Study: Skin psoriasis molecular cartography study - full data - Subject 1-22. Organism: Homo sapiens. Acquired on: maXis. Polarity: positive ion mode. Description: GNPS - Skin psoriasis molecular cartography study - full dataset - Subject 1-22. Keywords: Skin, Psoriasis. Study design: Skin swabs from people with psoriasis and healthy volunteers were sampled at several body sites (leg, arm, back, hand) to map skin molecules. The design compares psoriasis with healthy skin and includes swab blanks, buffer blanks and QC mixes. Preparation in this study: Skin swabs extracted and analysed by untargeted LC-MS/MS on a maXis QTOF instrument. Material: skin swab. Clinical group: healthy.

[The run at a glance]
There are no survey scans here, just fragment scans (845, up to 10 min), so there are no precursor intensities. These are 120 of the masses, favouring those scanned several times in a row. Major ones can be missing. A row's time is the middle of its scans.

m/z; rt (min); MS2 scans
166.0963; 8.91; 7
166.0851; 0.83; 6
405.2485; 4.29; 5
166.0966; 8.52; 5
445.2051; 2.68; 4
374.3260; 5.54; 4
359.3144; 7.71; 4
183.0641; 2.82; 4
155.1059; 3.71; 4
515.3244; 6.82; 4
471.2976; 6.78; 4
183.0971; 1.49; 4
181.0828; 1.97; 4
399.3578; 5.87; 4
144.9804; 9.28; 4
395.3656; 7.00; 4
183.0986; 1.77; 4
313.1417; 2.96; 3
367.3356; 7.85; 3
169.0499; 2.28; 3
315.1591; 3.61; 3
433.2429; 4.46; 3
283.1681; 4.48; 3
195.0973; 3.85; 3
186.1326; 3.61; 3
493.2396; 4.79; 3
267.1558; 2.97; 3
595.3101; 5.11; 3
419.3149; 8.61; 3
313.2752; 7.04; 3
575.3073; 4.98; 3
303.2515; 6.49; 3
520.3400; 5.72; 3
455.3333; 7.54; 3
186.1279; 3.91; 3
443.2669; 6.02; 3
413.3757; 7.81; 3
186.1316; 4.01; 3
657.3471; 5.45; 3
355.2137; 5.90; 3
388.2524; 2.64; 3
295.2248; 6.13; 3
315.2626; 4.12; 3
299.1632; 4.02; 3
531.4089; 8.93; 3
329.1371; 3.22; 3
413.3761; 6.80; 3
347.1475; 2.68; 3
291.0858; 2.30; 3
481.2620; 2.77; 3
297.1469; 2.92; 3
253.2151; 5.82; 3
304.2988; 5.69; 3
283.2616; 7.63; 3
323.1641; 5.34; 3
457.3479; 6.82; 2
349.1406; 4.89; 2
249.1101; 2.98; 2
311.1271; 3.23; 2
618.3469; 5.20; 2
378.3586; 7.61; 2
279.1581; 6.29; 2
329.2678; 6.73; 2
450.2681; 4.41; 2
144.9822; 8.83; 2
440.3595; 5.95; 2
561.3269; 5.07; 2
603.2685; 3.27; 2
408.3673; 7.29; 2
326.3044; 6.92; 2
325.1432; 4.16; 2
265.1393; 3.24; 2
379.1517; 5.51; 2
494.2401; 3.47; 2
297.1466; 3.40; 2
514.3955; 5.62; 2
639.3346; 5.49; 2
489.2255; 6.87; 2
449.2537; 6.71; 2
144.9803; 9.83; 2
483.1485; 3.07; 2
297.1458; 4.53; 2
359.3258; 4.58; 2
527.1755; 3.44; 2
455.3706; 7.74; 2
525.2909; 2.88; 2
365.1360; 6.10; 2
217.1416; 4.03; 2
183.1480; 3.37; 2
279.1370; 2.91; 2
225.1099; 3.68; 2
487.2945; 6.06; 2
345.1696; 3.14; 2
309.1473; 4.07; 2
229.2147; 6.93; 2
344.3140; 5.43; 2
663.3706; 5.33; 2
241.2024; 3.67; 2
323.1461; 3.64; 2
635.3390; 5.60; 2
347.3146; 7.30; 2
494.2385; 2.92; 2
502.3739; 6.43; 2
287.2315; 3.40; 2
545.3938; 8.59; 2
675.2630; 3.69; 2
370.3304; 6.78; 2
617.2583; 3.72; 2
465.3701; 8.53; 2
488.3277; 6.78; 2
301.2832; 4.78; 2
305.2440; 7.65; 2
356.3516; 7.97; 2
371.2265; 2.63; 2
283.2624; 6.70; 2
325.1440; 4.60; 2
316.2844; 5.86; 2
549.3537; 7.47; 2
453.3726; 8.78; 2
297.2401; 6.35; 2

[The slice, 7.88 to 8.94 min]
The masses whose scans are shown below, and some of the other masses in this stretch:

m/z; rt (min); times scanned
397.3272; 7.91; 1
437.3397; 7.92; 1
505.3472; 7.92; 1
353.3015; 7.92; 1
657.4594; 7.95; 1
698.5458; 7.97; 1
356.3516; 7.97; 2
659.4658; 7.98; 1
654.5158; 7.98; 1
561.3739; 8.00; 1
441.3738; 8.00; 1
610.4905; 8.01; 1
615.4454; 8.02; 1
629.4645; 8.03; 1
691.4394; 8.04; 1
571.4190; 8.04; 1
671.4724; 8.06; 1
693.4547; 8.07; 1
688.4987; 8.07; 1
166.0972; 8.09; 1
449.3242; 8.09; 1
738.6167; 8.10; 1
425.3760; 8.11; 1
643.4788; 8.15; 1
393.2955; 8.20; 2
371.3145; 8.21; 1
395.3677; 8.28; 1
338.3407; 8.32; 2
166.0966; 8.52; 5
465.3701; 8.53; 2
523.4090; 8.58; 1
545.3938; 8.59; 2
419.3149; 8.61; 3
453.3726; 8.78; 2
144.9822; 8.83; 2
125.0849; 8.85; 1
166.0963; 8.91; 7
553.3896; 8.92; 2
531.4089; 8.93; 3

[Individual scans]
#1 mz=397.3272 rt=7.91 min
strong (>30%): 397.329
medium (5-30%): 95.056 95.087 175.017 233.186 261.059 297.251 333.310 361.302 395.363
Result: Neutral losses: CH2O2 + H2O to 333.310. Ion formula probably C22H46NaO4+. Another ion of the same compound would help confirm this.

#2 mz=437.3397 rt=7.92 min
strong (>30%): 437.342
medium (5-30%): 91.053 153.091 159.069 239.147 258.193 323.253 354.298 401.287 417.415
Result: No confident match or formula.

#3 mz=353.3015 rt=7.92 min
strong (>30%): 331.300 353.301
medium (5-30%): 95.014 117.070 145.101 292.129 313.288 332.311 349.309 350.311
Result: Small ions: 145.101 C11H13+, 117.070 C9H9+, 95.014 C5H3O2+.

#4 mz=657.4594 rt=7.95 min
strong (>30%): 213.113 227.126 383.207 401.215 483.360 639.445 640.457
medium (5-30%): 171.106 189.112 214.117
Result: Fragments: 639.445 C36H63O9+, 401.215 C20H33O8+, 383.207 C20H31O7+, 227.126 C12H19O4+, 213.113 C11H17O4+, 189.112 C9H17O4+. Ion formula probably C36H65O10+.

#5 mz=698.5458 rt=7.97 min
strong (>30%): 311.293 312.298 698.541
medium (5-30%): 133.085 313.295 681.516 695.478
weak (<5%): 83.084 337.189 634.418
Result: Neutral losses: NH3 to 681.516. Likely formula C36H72O11 ([M+NH4]+, ion C36H76NO11+). This scan alone may not settle the call.
Ranked candidates for C36H72O11 [M+NH4]+: CCCCCCCCCCCCCCCCCC(=O)OCCOCCOCCOCCOCCOCCOCCOCCOCCO 0.33; none of these 0.67

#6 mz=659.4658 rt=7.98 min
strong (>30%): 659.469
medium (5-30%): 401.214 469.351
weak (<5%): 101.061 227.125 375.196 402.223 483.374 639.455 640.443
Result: Ion formula probably C34H68NaO10+. Another ion of the same compound would help confirm this.

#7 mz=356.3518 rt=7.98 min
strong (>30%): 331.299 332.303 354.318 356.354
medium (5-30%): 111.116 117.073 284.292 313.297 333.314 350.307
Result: Ion formula probably C22H46NO2+. Much of the strong signal is not assigned to this ion.

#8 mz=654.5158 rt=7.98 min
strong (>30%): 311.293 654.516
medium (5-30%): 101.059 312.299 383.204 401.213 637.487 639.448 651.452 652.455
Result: [M+NH4]+ of C34H68O10; a weak lead is CCCCCCCCCCCCCCCCCC(=O)OCCOCCOCCOCCOCCOCCOCCOCCO or something close to it.

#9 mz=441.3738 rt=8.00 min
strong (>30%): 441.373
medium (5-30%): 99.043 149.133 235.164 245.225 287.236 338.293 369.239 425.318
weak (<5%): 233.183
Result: Fragment formulas: 287.236 C20H31O+, 245.225 C18H29+, 99.043 C5H7O2+. Ion formula probably C30H49O2+.

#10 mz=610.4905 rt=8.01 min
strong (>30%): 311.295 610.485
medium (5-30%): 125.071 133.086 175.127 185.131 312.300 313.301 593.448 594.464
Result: [M+NH4]+ of C32H64O9; a weak lead is CCCCCCCCCCCCCCCCCC(=O)OCCOCCOCCOCCOCCOCCOCCO or something close to it. This scan alone may not settle the call.

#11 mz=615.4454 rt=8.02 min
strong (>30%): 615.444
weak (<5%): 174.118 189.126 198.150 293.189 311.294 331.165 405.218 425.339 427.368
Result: Appears at about the same time as scan 10, and together they fit one molecule, C32H64O9, as [M+NH4]+ there and [M+Na]+ here. That would make the ion C32H64NaO9+.

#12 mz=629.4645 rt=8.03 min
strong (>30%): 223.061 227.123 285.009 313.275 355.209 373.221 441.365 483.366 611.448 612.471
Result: Ion formula probably C35H65O9+. This scan alone may not settle the call.

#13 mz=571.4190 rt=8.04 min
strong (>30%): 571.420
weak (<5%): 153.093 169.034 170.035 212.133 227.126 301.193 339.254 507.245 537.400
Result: Composition C30H60NaO8+; not identified further. Another ion of the same compound would help confirm this.

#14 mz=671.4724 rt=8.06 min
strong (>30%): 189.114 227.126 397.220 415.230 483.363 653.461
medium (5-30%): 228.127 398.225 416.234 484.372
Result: Neutral losses: H2O to 653.461. Composition C37H67O10+; not identified further. This scan alone may not settle the call.

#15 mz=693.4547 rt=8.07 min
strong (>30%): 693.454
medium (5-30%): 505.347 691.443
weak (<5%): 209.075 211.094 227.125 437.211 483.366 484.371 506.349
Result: Composition C37H66NaO10+; not identified further.

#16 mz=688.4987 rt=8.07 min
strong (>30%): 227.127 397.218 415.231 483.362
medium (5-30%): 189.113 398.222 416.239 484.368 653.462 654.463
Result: Neutral losses: H2O + NH3 to 653.462. Ion formula probably C37H70NO10+.

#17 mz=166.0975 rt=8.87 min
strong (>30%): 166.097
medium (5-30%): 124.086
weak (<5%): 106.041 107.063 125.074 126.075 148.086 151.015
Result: Likely formula C8H11N3O ([M+H]+, ion C8H12N3O+).
Ranked candidates for C8H11N3O [M+H]+: N-(4,6-dimethylpyrimidin-2-yl)acetamide, CC(=O)Nc1nc(C)cc(C)n1 0.05; N-(2,5-dimethylpyrimidin-4-yl)acetamide, CC(=O)Nc1nc(C)ncc1C (in silico) 0.05; none of these 0.90

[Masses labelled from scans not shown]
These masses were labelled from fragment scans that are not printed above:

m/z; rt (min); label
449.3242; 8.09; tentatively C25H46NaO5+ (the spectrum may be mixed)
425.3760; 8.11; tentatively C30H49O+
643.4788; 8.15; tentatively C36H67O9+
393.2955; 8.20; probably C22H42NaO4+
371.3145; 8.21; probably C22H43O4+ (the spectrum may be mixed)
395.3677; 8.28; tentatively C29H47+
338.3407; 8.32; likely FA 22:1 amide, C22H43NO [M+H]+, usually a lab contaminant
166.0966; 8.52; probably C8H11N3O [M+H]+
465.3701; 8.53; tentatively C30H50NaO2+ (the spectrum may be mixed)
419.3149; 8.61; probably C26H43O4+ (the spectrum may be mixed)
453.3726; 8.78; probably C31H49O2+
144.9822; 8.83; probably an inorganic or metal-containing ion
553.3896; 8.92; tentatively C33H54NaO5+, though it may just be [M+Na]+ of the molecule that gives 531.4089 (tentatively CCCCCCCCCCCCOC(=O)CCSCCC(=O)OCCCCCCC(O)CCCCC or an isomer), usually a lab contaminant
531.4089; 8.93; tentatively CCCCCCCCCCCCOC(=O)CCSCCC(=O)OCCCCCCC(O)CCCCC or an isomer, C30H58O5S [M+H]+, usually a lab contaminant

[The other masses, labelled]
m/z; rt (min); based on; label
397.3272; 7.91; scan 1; tentatively C22H46NaO4+
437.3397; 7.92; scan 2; no label
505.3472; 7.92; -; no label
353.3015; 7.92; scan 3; no label
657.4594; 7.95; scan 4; tentatively C36H65O10+
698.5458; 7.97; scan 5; probably C36H72O11 [M+NH4]+
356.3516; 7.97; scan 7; tentatively C22H46NO2+ (the spectrum may be mixed)
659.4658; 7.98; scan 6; tentatively C34H68NaO10+
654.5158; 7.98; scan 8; tentatively CCCCCCCCCCCCCCCCCC(=O)OCCOCCOCCOCCOCCOCCOCCOCCO or an isomer, C34H68O10 [M+NH4]+, usually a lab contaminant
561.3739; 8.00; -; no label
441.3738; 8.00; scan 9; tentatively C30H49O2+
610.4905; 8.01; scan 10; tentatively CCCCCCCCCCCCCCCCCC(=O)OCCOCCOCCOCCOCCOCCOCCO or an isomer, C32H64O9 [M+NH4]+, usually a lab contaminant
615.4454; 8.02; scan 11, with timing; probably [M+Na]+ of the molecule that gives 610.4905 (tentatively CCCCCCCCCCCCCCCCCC(=O)OCCOCCOCCOCCOCCOCCOCCO or an isomer), usually a lab contaminant
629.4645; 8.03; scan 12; tentatively C35H65O9+
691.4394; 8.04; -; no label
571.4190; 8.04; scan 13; probably C30H60NaO8+
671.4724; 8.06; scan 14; probably C37H67O10+
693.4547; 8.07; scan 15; C37H66NaO10+
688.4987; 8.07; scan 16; tentatively C37H70NO10+
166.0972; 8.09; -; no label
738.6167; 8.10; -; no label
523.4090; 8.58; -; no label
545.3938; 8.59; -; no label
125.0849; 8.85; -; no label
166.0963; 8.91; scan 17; probably C8H11N3O [M+H]+

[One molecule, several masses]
- At 8.01 min, 2 masses probably come from one molecule, tentatively CCCCCCCCCCCCCCCCCC(=O)OCCOCCOCCOCCOCCOCCOCCO or an isomer (C32H64O9), usually a lab contaminant: 610.4905 [M+NH4]+ and 615.4454 [M+Na]+.